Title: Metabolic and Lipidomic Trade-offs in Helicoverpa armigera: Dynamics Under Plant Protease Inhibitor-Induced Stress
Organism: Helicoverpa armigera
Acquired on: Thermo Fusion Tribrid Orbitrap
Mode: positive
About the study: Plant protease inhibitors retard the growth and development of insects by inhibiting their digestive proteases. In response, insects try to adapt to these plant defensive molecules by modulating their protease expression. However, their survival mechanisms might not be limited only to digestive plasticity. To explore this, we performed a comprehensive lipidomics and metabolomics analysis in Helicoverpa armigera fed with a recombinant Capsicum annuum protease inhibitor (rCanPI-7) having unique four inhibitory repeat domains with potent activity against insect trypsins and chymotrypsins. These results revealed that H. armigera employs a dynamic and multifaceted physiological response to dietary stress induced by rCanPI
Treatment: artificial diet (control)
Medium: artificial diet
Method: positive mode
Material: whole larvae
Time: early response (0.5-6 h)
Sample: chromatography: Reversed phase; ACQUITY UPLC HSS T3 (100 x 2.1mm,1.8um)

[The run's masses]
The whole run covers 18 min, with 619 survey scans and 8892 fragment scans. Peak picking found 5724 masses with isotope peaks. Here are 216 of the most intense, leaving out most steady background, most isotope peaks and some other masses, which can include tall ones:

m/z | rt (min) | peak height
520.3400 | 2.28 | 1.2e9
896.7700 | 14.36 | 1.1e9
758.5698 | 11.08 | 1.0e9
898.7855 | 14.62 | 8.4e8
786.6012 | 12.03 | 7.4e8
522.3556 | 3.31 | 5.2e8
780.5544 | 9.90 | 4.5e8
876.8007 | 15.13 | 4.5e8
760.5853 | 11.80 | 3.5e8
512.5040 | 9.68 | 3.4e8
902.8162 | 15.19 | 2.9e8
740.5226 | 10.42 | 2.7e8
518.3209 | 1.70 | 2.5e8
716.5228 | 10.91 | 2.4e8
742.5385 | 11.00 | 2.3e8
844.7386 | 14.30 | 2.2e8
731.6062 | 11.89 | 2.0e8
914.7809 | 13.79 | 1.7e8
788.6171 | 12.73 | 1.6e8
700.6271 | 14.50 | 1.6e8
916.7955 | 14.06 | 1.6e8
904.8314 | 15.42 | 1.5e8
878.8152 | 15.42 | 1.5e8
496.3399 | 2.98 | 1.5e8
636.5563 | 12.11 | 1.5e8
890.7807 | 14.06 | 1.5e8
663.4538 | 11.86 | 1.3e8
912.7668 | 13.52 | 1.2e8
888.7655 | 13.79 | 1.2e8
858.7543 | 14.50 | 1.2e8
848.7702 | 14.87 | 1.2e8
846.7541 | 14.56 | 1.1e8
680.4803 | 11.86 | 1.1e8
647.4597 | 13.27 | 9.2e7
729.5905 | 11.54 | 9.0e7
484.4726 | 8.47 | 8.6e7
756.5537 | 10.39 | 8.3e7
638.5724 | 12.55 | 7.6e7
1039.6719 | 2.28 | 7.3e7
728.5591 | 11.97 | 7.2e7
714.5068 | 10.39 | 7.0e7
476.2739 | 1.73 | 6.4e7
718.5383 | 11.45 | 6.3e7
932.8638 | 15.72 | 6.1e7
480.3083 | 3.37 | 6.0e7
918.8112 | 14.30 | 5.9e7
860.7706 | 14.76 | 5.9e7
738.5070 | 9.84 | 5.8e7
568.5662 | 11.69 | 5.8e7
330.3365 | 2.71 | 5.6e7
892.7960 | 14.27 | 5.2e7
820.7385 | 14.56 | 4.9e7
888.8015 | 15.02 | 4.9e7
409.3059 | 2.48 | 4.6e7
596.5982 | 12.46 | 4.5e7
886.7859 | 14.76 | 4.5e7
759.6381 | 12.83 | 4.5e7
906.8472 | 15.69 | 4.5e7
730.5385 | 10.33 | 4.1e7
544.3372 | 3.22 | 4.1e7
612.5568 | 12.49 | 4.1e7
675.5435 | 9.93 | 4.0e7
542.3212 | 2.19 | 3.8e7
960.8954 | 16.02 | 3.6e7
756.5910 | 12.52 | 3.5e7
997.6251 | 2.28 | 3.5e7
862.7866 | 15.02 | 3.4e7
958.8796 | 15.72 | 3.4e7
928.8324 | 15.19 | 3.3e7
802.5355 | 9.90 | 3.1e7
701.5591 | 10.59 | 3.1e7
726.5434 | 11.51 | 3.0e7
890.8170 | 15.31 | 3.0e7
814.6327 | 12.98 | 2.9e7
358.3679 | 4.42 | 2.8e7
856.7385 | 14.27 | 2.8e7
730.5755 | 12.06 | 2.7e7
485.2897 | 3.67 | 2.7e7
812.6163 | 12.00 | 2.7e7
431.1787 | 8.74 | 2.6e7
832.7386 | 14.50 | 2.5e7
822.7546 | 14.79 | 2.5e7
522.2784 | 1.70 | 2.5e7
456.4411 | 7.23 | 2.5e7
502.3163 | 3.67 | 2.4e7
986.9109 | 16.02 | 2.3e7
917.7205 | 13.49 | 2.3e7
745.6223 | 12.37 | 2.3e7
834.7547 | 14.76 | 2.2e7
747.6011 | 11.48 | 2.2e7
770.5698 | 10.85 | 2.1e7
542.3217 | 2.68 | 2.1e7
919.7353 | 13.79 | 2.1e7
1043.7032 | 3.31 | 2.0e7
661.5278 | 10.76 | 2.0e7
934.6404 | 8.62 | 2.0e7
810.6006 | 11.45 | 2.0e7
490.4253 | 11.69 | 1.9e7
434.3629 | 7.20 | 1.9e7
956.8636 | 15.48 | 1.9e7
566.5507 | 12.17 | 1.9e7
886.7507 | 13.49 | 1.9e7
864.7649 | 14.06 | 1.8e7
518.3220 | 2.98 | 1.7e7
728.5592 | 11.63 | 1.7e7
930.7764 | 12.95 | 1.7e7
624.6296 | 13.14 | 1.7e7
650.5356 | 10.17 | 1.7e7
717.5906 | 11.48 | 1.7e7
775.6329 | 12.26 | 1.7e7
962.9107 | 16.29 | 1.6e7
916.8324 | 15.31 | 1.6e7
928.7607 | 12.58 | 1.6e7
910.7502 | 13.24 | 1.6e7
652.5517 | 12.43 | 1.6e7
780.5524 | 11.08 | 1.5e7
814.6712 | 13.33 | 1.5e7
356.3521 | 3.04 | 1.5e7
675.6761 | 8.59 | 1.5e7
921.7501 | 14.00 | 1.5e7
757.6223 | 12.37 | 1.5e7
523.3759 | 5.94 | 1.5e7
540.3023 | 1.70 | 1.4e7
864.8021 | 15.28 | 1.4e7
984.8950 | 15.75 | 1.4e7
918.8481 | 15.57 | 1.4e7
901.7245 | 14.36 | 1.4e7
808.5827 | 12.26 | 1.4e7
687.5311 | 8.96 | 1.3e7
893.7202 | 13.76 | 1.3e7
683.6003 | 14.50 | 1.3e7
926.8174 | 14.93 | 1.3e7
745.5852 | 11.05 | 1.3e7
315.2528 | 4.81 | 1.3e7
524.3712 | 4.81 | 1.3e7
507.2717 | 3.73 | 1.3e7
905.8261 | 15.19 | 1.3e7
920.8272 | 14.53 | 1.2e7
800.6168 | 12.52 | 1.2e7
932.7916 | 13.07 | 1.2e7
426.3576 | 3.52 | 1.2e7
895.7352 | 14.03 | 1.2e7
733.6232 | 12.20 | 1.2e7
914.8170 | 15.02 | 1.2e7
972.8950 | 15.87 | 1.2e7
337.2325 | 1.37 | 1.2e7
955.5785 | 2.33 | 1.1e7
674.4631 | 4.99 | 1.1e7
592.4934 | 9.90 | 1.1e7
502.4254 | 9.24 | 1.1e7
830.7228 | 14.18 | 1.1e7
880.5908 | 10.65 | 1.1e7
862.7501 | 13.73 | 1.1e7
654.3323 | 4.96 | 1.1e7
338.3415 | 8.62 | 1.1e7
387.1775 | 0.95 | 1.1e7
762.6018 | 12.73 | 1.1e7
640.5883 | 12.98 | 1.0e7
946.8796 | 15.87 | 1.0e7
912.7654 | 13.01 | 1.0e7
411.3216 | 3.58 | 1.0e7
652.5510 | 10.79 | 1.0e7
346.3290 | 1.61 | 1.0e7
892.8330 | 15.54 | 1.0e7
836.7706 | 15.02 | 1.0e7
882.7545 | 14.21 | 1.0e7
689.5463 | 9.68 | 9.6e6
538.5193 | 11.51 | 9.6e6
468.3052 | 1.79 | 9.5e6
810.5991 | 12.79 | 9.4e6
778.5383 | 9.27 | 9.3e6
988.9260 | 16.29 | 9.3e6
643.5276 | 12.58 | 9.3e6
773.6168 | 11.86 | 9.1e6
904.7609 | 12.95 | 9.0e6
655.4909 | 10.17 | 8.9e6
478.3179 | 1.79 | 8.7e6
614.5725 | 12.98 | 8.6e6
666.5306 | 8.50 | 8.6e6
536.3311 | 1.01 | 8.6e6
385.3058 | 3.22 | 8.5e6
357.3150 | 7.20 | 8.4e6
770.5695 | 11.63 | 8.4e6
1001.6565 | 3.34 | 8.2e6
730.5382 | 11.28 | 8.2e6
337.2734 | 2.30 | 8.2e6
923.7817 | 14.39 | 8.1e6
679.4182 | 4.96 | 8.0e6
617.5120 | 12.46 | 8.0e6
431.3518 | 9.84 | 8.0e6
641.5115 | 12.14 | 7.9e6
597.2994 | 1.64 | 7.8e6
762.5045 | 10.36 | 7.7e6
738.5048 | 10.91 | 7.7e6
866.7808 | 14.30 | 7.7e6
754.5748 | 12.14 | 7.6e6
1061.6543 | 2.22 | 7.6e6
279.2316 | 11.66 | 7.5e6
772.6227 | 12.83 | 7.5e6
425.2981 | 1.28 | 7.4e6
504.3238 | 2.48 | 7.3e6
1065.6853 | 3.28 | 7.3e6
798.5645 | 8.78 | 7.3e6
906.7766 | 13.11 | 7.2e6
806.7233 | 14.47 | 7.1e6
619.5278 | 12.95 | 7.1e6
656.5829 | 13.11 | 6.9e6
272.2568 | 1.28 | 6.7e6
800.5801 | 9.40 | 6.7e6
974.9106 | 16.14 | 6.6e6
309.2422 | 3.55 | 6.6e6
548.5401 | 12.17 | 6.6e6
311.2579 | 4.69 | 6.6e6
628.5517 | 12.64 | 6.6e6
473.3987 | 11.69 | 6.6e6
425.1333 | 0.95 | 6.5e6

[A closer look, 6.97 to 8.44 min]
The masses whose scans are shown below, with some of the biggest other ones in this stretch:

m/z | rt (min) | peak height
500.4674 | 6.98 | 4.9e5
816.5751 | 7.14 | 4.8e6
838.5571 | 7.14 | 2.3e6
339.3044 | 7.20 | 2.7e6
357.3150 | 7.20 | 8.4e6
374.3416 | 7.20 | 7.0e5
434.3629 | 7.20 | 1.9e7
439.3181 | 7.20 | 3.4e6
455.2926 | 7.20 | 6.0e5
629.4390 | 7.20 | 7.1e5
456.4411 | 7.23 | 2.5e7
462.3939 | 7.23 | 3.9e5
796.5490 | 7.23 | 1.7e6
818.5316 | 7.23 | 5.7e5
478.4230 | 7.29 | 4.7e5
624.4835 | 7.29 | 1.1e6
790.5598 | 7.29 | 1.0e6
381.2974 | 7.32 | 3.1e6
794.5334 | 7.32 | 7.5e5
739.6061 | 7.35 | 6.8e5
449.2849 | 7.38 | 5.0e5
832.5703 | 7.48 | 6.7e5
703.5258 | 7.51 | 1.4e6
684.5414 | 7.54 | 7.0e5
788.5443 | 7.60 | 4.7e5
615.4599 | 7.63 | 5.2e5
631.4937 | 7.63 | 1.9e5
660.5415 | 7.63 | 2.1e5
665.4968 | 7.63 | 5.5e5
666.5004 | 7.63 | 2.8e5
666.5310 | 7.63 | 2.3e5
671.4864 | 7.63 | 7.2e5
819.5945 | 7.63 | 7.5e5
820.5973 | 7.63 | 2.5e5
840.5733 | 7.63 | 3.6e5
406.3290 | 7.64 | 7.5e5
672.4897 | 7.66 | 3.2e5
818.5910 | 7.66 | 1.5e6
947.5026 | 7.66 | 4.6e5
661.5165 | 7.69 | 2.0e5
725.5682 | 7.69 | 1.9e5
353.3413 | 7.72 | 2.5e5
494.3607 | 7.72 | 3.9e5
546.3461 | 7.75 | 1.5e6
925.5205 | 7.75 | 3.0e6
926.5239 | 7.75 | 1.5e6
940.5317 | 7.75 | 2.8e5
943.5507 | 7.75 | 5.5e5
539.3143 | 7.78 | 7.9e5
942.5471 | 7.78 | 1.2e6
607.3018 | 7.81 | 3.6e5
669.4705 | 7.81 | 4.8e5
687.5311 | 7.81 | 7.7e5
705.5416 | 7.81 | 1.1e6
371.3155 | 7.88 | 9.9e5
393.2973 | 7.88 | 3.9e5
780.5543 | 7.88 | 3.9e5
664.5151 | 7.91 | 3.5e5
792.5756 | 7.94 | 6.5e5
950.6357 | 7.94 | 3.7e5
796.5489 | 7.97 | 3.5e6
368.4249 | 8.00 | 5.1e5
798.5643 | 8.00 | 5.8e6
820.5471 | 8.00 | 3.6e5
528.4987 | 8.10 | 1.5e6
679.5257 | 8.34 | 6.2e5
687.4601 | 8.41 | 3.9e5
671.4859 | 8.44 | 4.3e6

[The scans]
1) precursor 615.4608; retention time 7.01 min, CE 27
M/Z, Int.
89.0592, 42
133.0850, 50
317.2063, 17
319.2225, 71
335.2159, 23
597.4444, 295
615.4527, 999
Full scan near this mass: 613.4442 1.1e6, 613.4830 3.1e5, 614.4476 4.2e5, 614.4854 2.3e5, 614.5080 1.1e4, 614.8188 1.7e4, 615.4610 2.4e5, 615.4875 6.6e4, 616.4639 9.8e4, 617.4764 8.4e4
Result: Fragments with one fitting formula: 133.0850 C6H13O3+, 89.0592 C4H9O2+. Often a marker: 133.0850 (polyethylene glycol unit); isomers are possible.

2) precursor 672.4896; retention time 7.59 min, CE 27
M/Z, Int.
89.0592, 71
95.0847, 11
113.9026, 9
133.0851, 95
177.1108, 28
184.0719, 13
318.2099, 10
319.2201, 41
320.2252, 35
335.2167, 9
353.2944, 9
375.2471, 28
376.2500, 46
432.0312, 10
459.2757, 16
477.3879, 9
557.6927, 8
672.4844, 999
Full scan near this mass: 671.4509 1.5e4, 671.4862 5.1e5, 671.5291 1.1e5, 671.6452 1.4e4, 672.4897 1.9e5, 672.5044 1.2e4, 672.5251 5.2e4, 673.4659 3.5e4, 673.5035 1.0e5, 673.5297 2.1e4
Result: Tentative composition C33H70NO12+. This spectrum alone may not be enough to confirm it.
Peak formulas, by exact mass:
- 89.0592 C4H9O2+
- 95.0847 C7H11+
- 133.0851 C6H13O3+
- 177.1108 C8H17O4+
- 459.2757 C20H43O11+
- 672.4844 C33H70NO12+ (precursor)

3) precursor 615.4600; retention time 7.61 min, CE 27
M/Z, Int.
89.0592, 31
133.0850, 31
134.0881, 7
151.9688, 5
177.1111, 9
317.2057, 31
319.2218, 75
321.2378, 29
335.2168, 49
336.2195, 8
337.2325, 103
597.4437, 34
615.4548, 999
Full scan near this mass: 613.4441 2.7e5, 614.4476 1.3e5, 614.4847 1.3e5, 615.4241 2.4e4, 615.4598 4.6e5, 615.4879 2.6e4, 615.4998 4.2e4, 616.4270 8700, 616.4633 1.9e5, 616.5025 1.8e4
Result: Tentative composition C36H64NaO6+.
Peak formulas, by exact mass:
- 317.2057 C18H30NaO3+
- 319.2218 C18H32NaO3+
- 321.2378 C18H34NaO3+
- 335.2168 C18H32NaO4+
- 337.2325 C18H34NaO4+
- 597.4437 C36H62NaO5+ (loss of H2O)
- 615.4548 C36H64NaO6+ (precursor)

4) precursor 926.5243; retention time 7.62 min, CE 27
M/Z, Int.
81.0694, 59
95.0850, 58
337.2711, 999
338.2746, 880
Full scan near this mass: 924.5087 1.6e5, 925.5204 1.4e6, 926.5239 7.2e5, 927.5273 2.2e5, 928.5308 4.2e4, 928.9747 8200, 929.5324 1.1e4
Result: Tentatively DLCL 36:4, CCCCCC=CC=CCCCCCCCCC(=O)OCC(O)COP(=O)(O)OCC(O)COP(=O)(O)OCC(O)COC(=O)CCCCCCCCC=CC=CCCCCC or a related isomer (C45H82O15P2, [M+H]+). Likely class: Glycerophospholipids. What was isolated is the M+1 isotope of that ion.

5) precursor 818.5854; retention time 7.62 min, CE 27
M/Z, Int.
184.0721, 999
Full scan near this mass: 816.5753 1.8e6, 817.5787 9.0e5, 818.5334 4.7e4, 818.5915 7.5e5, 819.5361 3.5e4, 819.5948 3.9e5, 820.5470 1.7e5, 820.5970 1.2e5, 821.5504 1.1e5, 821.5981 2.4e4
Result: Tentatively the lipid PC 36:3;O2 (C44H82NO10P, [M+H]+). What was isolated is the M+2 isotope of that ion.

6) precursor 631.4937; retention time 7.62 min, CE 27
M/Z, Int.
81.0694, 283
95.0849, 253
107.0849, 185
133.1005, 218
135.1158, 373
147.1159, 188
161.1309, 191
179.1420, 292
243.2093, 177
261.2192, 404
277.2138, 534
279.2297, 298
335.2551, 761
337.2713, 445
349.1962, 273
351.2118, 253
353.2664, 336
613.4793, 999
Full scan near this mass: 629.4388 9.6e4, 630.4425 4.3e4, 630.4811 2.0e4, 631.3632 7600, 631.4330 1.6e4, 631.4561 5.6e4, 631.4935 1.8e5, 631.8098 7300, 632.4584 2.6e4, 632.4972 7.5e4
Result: Tentative composition C39H67O6+.
Peak formulas, by exact mass:
- 81.0694 C6H9+
- 95.0849 C7H11+
- 107.0849 C8H11+
- 133.1005 C10H13+
- 135.1158 C10H15+
- 147.1159 C11H15+
- 161.1309 C12H17+
- 179.1420 C12H19O+
- 243.2093 C18H27+
- 261.2192 C18H29O+
- 277.2138 C18H29O2+
- 279.2297 C18H31O2+
- 335.2551 C21H35O3+
- 337.2713 C21H37O3+
- 353.2664 C21H37O4+
- 613.4793 C39H65O5+ (loss of H2O)

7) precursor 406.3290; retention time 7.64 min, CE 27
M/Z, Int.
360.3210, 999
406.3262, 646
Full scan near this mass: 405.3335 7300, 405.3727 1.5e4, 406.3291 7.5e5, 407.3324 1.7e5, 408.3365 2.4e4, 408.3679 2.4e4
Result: The ion is C23H45NNaO3+. A better scan would help confirm this.
Peak formulas, by exact mass:
- 360.3210 C22H43NNaO+ (loss of CH2O2)
- 406.3262 C23H45NNaO3+ (precursor)
Possible structures for C23H45NO3 [M+Na]+ (probability):
- Serinolamide A, CCCCCCCCCCCCCC=CCCC(=O)N(C)C(CO)COC: 0.09
- 11-(dodecanoylamino)undecanoic acid, CCCCCCCCCCCC(=O)NCCCCCCCCCCC(=O)O: 0.03
- other: 0.88

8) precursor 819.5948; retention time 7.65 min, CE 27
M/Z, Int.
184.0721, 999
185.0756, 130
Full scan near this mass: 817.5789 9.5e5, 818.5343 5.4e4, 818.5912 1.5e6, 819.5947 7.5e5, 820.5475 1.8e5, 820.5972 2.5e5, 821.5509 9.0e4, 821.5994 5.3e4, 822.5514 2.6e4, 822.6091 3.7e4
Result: Probably PC 36:2;O2, C44H84NO10P, as [M+H]+. What was isolated is the M+1 isotope of that ion.

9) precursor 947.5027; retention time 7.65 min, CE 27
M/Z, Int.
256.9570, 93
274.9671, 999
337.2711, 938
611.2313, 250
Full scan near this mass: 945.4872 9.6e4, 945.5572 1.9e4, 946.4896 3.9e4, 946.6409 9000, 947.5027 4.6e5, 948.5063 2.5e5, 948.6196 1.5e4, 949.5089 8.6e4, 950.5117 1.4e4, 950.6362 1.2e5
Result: Tentatively CCCCCC=CCC=CCCCCCCCC(=O)OCC(O)COP(=O)(O)OCC(O)COP(=O)(O)OCC(O)COC(=O)CCCCCCCC=CCC=CCCCCC or a related isomer (C45H82O15P2, [M+Na]+).
Peak formulas, by exact mass:
- 256.9570 C3H8NaO8P2+
- 274.9671 C3H10NaO9P2+
- 337.2711 C21H37O3+
- 611.2313 C24H46NaO12P2+

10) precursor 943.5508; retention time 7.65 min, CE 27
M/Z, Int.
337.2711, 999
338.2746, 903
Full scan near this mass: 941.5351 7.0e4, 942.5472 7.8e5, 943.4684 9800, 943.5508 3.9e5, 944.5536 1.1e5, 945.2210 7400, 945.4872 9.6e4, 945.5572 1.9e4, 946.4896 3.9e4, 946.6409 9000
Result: Tentative composition C47H75N8O12+. This spectrum alone may not be enough to confirm it.
Peak formulas, by exact mass:
- 337.2711 C21H37O3+
- 338.2746 C14H36N5O4+

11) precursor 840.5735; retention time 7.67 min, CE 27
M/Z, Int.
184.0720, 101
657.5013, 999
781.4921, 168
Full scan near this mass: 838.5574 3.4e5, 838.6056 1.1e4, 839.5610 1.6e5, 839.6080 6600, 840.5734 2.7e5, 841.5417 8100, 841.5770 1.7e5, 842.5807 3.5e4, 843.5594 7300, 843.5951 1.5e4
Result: Tentatively the lipid PC 36:2;O2 (C44H84NO10P, [M+Na]+). This ion alone may not settle the call.
Peak formulas, by exact mass:
- 781.4921 C41H75NaO10P+ (loss of C3H9N)

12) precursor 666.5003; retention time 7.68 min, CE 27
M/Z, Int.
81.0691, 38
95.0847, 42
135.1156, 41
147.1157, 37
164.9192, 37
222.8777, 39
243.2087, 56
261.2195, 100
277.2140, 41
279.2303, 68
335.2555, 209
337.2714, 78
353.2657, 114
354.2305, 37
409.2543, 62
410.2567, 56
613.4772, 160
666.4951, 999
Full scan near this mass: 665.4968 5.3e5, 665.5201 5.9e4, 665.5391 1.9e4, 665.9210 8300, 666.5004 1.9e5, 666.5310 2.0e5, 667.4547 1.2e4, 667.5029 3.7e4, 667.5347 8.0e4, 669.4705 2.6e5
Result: Fragments with one fitting formula: 147.1157 C11H15+, 135.1156 C10H15+, 95.0847 C7H11+, 81.0691 C6H9+. The spectrum may be mixed.

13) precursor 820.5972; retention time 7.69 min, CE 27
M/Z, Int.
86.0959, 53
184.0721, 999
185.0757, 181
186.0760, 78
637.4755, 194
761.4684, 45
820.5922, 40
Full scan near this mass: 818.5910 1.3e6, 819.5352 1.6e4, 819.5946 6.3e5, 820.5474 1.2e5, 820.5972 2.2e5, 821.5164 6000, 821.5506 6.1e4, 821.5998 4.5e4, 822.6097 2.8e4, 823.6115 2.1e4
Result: Tentatively the lipid PC 36:2;O2 (C44H84NO10P, [M+H]+). What was isolated is the M+2 isotope of that ion.

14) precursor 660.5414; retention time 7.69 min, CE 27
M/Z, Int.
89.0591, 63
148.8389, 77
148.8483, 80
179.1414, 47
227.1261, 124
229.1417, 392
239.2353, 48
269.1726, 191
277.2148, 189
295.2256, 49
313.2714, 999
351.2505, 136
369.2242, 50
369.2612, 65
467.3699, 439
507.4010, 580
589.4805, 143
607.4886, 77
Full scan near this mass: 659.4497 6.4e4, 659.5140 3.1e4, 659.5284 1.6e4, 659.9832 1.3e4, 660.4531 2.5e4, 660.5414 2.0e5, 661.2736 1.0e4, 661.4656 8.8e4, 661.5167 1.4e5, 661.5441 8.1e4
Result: Tentative composition C37H74NO8+.
Peak formulas, by exact mass:
- 179.1414 C12H19O+
- 227.1261 C12H19O4+
- 229.1417 C12H21O4+
- 239.2353 C16H31O+
- 269.1726 C15H25O4+
- 277.2148 C18H29O2+
- 295.2256 C18H31O3+
- 313.2714 C19H37O3+
- 351.2505 C21H35O4+
- 589.4805 C37H65O5+
- 607.4886 C37H67O6+ (loss of 2 H2O + NH3)

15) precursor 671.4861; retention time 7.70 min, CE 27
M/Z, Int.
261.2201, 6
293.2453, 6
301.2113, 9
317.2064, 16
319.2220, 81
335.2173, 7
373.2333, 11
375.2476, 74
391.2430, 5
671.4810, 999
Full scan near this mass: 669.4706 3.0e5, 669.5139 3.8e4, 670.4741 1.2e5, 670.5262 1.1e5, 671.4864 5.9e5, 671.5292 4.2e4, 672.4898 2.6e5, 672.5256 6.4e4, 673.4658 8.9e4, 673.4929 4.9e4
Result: Tentative composition C39H68NaO7+.
Peak formulas, by exact mass:
- 261.2201 C18H29O+
- 293.2453 C19H33O2+
- 301.2113 C18H30NaO2+
- 317.2064 C18H30NaO3+
- 319.2220 C18H32NaO3+
- 335.2173 C18H32NaO4+
- 373.2333 C21H34NaO4+
- 375.2476 C21H36NaO4+
- 391.2430 C21H36NaO5+
- 671.4810 C39H68NaO7+ (precursor)

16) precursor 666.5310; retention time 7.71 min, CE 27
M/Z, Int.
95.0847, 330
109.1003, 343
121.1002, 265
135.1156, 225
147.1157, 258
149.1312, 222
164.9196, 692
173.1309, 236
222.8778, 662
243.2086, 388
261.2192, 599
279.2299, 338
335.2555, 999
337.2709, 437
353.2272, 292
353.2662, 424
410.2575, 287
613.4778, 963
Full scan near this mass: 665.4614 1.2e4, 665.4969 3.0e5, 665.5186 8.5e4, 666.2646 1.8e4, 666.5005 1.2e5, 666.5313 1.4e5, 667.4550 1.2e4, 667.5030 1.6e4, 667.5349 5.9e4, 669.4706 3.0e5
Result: Tentative composition C39H72NO7+.
Peak formulas, by exact mass:
- 95.0847 C7H11+
- 109.1003 C8H13+
- 121.1002 C9H13+
- 135.1156 C10H15+
- 147.1157 C11H15+
- 149.1312 C11H17+
- 173.1309 C13H17+
- 243.2086 C18H27+
- 261.2192 C18H29O+
- 279.2299 C18H31O2+
- 335.2555 C21H35O3+
- 337.2709 C21H37O3+
- 353.2662 C21H37O4+
- 613.4778 C39H65O5+ (loss of 2 H2O + NH3)

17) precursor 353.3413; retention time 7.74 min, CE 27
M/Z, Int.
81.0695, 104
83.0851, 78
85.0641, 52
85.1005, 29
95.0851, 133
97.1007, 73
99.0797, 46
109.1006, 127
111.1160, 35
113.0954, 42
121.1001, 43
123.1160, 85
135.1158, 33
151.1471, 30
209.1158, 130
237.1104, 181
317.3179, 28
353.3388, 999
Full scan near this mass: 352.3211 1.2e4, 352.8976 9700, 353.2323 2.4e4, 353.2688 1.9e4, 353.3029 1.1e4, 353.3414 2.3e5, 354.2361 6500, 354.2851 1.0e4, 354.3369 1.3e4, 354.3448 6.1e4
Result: Ion C23H45O2+, likely [M+H]+ of C23H44O2; structure open.
Peak formulas, by exact mass:
- 81.0695 C6H9+
- 83.0851 C6H11+
- 85.0641 C5H9O+
- 85.1005 C6H13+
- 95.0851 C7H11+
- 97.1007 C7H13+
- 99.0797 C6H11O+
- 109.1006 C8H13+
- 111.1160 C8H15+
- 113.0954 C7H13O+
- 121.1001 C9H13+
- 123.1160 C9H15+
- 135.1158 C10H15+
- 151.1471 C11H19+
- 317.3179 C23H41+ (loss of 2 H2O)
- 353.3388 C23H45O2+ (precursor)
Possible structures for C23H44O2 [M+H]+ (probability):
- tricosane-2,21-dione, CCC(=O)CCCCCCCCCCCCCCCCCCC(C)=O: 0.11
- other: 0.89

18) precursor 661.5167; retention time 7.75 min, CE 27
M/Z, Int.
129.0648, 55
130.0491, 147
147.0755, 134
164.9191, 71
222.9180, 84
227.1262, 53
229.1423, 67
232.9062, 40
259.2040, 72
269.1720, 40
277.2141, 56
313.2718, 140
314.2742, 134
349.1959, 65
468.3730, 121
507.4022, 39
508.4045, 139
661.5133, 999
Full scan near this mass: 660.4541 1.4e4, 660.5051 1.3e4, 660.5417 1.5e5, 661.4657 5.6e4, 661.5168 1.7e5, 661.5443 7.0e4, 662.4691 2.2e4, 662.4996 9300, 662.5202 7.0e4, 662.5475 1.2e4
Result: Tentative composition C39H69N2O6+. A better scan would help confirm this.

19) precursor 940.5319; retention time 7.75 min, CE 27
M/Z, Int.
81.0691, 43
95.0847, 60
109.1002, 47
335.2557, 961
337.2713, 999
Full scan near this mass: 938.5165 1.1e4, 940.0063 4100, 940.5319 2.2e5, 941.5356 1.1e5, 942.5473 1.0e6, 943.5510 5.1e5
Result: Tentative composition C45H84NO15P2+. This ion alone may not settle the call.
Peak formulas, by exact mass:
- 81.0691 C6H9+
- 95.0847 C7H11+
- 109.1002 C8H13+
- 335.2557 C21H35O3+
- 337.2713 C21H37O3+

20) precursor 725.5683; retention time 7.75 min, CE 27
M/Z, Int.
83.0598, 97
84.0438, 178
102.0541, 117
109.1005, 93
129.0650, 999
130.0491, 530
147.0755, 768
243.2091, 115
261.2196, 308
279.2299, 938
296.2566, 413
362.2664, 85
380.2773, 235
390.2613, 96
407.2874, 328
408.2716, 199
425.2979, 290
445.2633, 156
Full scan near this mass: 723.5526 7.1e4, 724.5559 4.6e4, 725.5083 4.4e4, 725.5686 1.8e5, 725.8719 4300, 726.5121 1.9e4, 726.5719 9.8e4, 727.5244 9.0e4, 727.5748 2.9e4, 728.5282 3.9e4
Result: Fragments with one fitting formula: 147.0755 C5H11N2O3+, 130.0491 C5H8NO3+, 129.0650 C5H9N2O2+, 109.1005 C8H13+, 102.0541 C4H8NO2+, 84.0438 C4H6NO+, 83.0598 C4H7N2+. Often a marker: 84.0438 (glutamate or glutamine fragment); isomers are possible. Tentative formulas, best first: C41H77N2O8+, score 0.40.

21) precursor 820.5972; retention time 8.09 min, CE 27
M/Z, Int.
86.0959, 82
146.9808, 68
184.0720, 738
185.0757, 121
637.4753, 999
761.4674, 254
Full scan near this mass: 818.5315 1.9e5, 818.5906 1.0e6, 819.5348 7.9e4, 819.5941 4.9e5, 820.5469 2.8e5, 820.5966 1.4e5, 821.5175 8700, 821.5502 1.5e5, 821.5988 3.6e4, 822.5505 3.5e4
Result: Tentatively the lipid PC 36:2;O2 (C44H84NO10P, [M+H]+). What was isolated is the M+2 isotope of that ion. The spectrum may be mixed.

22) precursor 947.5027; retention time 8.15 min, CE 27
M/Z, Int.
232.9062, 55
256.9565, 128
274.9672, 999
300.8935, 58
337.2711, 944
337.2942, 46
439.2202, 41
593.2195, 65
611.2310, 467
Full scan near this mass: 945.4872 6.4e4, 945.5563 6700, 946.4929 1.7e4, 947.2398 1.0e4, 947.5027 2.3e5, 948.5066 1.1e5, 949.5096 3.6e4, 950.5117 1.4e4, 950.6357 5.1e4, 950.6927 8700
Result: Tentatively CCCCCC=CCC=CCCCCCCCC(=O)OCC(O)COP(=O)(O)OCC(O)COP(=O)(O)OCC(O)COC(=O)CCCCCCCC=CCC=CCCCCC or a related isomer (C45H82O15P2, [M+Na]+).
Peak formulas, by exact mass:
- 256.9565 C3H8NaO8P2+
- 274.9672 C3H10NaO9P2+
- 337.2711 C21H37O3+
- 593.2195 C24H44NaO11P2+
- 611.2310 C24H46NaO12P2+

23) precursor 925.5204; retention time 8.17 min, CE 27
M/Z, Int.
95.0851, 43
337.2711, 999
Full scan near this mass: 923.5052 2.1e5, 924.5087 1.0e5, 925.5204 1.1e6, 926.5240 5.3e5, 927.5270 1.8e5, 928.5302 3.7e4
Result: This mass peaks at the same time as that of scan 9, and together they fit one molecule, C45H82O15P2, as [M+Na]+ there and [M+H]+ here. Likely DLCL 36:4, CCCCCC=CC=CCCCCCCCCC(=O)OCC(O)COP(=O)(O)OCC(O)COP(=O)(O)OCC(O)COC(=O)CCCCCCCCC=CC=CCCCCC or a close isomer (C45H82O15P2, [M+H]+). Likely class: Glycerophospholipids.
Peak formulas, by exact mass:
- 95.0851 C7H11+
- 337.2711 C21H37O3+
Possible structures for C45H82O15P2 [M+H]+ (probability):
- DLCL 36:4, CCCCCC=CC=CCCCCCCCCC(=O)OCC(O)COP(=O)(O)OCC(O)COP(=O)(O)OCC(O)COC(=O)CCCCCCCCC=CC=CCCCCC: 0.40
- other: 0.60

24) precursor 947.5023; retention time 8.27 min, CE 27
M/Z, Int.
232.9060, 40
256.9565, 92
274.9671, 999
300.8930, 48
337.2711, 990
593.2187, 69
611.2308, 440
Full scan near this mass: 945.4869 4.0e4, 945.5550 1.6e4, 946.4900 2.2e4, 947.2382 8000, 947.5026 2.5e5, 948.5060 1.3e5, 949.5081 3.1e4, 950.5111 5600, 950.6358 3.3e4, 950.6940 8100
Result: Appears at about the same time as scan 23, and the two masses fit one molecule, C45H82O15P2, as [M+H]+ there and [M+Na]+ here. Without that clue: Tentatively CCCCCC=CCC=CCCCCCCCC(=O)OCC(O)COP(=O)(O)OCC(O)COP(=O)(O)OCC(O)COC(=O)CCCCCCCC=CCC=CCCCCC or a related isomer (C45H82O15P2, [M+Na]+).
Peak formulas, by exact mass:
- 256.9565 C3H8NaO8P2+
- 274.9671 C3H10NaO9P2+
- 337.2711 C21H37O3+
- 611.2308 C24H46NaO12P2+

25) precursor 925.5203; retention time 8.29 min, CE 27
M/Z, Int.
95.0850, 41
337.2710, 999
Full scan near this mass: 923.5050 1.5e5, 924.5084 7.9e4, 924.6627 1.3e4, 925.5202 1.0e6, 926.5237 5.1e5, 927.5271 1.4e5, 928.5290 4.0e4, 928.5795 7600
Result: This mass peaks at the same time as that of scan 9, and together they fit one molecule, C45H82O15P2, as [M+Na]+ there and [M+H]+ here. Likely DLCL 36:4, CCCCCC=CC=CCCCCCCCCC(=O)OCC(O)COP(=O)(O)OCC(O)COP(=O)(O)OCC(O)COC(=O)CCCCCCCCC=CC=CCCCCC or a close isomer (C45H82O15P2, [M+H]+). Likely class: Glycerophospholipids.
Peak formulas, by exact mass:
- 95.0850 C7H11+
- 337.2710 C21H37O3+
Possible structures for C45H82O15P2 [M+H]+ (probability):
- DLCL 36:4, CCCCCC=CC=CCCCCCCCCC(=O)OCC(O)COP(=O)(O)OCC(O)COP(=O)(O)OCC(O)COC(=O)CCCCCCCCC=CC=CCCCCC: 0.40
- other: 0.60

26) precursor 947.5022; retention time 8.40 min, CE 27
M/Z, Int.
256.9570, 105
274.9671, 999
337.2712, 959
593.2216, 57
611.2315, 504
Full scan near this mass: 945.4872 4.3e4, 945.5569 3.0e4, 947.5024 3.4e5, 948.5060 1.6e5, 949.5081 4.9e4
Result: This mass peaks at the same time as that of scan 23, and together they fit one molecule, C45H82O15P2, as [M+H]+ there and [M+Na]+ here. Going by this scan only: Tentatively CCCCCC=CCC=CCCCCCCCC(=O)OCC(O)COP(=O)(O)OCC(O)COP(=O)(O)OCC(O)COC(=O)CCCCCCCC=CCC=CCCCCC or a related isomer (C45H82O15P2, [M+Na]+).
Peak formulas, by exact mass:
- 256.9570 C3H8NaO8P2+
- 274.9671 C3H10NaO9P2+
- 337.2712 C21H37O3+
- 593.2216 C24H44NaO11P2+
- 611.2315 C24H46NaO12P2+

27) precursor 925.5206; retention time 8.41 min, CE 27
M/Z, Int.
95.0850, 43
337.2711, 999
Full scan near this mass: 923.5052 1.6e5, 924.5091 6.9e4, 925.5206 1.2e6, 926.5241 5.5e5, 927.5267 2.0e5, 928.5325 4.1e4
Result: This mass peaks at the same time as that of scan 9, and together they fit one molecule, C45H82O15P2, as [M+Na]+ there and [M+H]+ here. Likely DLCL 36:4, CCCCCC=CC=CCCCCCCCCC(=O)OCC(O)COP(=O)(O)OCC(O)COP(=O)(O)OCC(O)COC(=O)CCCCCCCCC=CC=CCCCCC or a close isomer (C45H82O15P2, [M+H]+). Likely class: Glycerophospholipids.
Peak formulas, by exact mass:
- 95.0850 C7H11+
- 337.2711 C21H37O3+
Possible structures for C45H82O15P2 [M+H]+ (probability):
- DLCL 36:4, CCCCCC=CC=CCCCCCCCCC(=O)OCC(O)COP(=O)(O)OCC(O)COP(=O)(O)OCC(O)COC(=O)CCCCCCCCC=CC=CCCCCC: 0.40
- other: 0.60

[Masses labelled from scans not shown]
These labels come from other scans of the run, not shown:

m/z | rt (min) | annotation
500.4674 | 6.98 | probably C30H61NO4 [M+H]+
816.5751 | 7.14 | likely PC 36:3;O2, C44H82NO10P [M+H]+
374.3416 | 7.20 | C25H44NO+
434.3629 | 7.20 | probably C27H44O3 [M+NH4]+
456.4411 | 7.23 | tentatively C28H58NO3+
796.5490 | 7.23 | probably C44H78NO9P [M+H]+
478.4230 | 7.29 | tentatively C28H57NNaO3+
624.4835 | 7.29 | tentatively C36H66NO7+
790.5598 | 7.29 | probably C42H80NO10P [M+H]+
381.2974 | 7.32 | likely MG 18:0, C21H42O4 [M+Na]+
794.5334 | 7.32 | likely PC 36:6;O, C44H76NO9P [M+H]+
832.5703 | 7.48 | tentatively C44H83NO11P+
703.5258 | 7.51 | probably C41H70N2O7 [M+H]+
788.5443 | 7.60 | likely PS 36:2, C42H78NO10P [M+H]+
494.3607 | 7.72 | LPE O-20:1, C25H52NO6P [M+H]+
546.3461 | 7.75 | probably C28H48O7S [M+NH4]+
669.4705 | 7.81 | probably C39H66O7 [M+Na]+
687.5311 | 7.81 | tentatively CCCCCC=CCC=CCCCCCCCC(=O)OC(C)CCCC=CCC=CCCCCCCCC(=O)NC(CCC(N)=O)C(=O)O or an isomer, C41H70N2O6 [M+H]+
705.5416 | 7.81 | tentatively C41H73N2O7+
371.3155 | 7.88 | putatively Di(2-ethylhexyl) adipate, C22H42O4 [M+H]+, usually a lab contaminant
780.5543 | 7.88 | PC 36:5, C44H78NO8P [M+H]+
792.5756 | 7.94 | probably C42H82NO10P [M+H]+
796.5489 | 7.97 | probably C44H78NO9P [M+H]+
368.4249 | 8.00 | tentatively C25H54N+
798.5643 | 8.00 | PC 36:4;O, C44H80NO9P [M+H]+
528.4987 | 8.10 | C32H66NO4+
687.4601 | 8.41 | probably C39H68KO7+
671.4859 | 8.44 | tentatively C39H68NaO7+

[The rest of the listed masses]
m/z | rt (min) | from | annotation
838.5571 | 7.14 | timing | probably [M+Na]+ of the molecule that gives 816.5751 (likely PC 36:3;O2)
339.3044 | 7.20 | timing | probably [M+H-H2O]+ of the molecule that gives 374.3416 (C25H40O)
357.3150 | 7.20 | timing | probably [M+H]+ of the molecule that gives 374.3416 (C25H40O)
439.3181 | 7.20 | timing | probably [M+Na]+ of the molecule that gives 434.3629 (C27H44O3)
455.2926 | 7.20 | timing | probably [M+K]+ of the molecule that gives 434.3629 (C27H44O3)
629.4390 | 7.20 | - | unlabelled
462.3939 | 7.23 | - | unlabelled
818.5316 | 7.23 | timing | probably [M+Na]+ of the molecule that gives 796.5490 (C44H78NO9P)
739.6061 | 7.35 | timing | probably [2M+Na]+ of the molecule that gives 381.2974 (likely MG 18:0)
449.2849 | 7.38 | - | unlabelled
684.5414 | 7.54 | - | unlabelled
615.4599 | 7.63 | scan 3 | tentatively C36H64NaO6+
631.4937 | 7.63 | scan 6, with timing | probably [M+H-H2O]+ of the molecule that gives 666.5310 (tentatively C39H68O7)
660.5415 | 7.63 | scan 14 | tentatively C37H74NO8+
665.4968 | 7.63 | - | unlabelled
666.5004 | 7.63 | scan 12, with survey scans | probably an isotope peak of 665.4968
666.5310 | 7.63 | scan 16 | tentatively C39H72NO7+, which with 671.4864 and 631.4937 fits [M+NH4]+ of C39H68O7
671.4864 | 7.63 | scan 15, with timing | probably [M+Na]+ of the molecule that gives 666.5310 (tentatively C39H68O7)
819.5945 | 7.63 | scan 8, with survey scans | probably an isotope peak of 818.5910
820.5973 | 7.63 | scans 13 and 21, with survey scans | probably an isotope peak of 818.5910
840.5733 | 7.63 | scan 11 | tentatively PC 36:2;O2, C44H84NO10P [M+Na]+
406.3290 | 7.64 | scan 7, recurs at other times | probably C23H45NNaO3+ (perhaps background, or a peak's tail)
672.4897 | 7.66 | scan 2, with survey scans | probably an isotope peak of 671.4864, and not the ion that its scan alone suggests
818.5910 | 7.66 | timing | probably [M+H]+ of the molecule that gives 840.5733 (tentatively PC 36:2;O2)
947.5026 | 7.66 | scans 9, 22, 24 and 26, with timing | tentatively CCCCCC=CCC=CCCCCCCCC(=O)OCC(O)COP(=O)(O)OCC(O)COP(=O)(O)OCC(O)COC(=O)CCCCCCCC=CCC=CCCCCC or an isomer, C45H82O15P2 [M+Na]+, though it may just be [M+Na]+ of the molecule that gives 925.5205 (likely DLCL 36:4 or an isomer)
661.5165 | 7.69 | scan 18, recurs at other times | tentatively C39H69N2O6+ (perhaps background, or a peak's tail)
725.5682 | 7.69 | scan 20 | unlabelled
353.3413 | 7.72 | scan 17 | probably C23H44O2 [M+H]+
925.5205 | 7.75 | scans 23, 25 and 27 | likely DLCL 36:4 or an isomer, C45H82O15P2 [M+H]+
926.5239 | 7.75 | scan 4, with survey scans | probably an isotope peak of 925.5205
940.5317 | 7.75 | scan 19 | tentatively C45H84NO15P2+
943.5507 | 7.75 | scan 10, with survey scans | probably an isotope peak of 942.5471, and not the ion that its scan alone suggests
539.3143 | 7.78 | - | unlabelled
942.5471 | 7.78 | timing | probably [M+NH4]+ of the molecule that gives 925.5205 (likely DLCL 36:4 or an isomer)
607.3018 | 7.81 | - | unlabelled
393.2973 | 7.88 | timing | probably [M+Na]+ of the molecule that gives 371.3155 (putatively Di(2-ethylhexyl) adipate), usually a lab contaminant
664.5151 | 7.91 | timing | probably [M+NH4]+ of the molecule that gives 669.4705 (C39H66O7)
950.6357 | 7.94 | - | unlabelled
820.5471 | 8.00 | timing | probably [M+Na]+ of the molecule that gives 798.5643 (PC 36:4;O)
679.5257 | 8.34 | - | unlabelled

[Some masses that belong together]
- At 7.14 min, 2 masses probably come from one molecule, likely PC 36:3;O2 (C44H82NO10P): 816.5751 [M+H]+ and 838.5571 [M+Na]+.
- At 7.20 min, 3 masses probably come from one molecule, C27H44O3: 434.3629 [M+NH4]+, 439.3181 [M+Na]+ and 455.2926 [M+K]+.
- At 7.20 min, 3 masses probably come from one molecule, C25H40O: 374.3416 [M+NH4]+, 357.3150 [M+H]+ and 339.3044 [M+H-H2O]+.
- At 7.23 min, 2 masses probably come from one molecule, C44H78NO9P: 796.5490 [M+H]+ and 818.5316 [M+Na]+.
- At 7.32 min, 2 masses probably come from one molecule, likely MG 18:0 (C21H42O4): 381.2974 [M+Na]+ and 739.6061 [2M+Na]+.
- At 7.63 min, 2 masses probably come from one molecule, tentatively PC 36:2;O2 (C44H84NO10P): 840.5733 [M+Na]+ and 818.5910 [M+H]+.
- At 7.63 min, 3 masses probably come from one molecule, C39H68O7: 666.5310 [M+NH4]+, 671.4864 [M+Na]+ and 631.4937 [M+H-H2O]+.
- At 7.75 min, 2 masses probably come from one molecule, likely DLCL 36:4 or an isomer (C45H82O15P2): 925.5205 [M+H]+ and 942.5471 [M+NH4]+.
- At 7.81 min, 2 masses probably come from one molecule, C39H66O7: 669.4705 [M+Na]+ and 664.5151 [M+NH4]+.
- At 7.88 min, 2 masses probably come from one molecule, putatively Di(2-ethylhexyl) adipate (C22H42O4), usually a lab contaminant: 371.3155 [M+H]+ and 393.2973 [M+Na]+.
- At 8.00 min, 2 masses probably come from one molecule, PC 36:4;O (C44H80NO9P): 798.5643 [M+H]+ and 820.5471 [M+Na]+.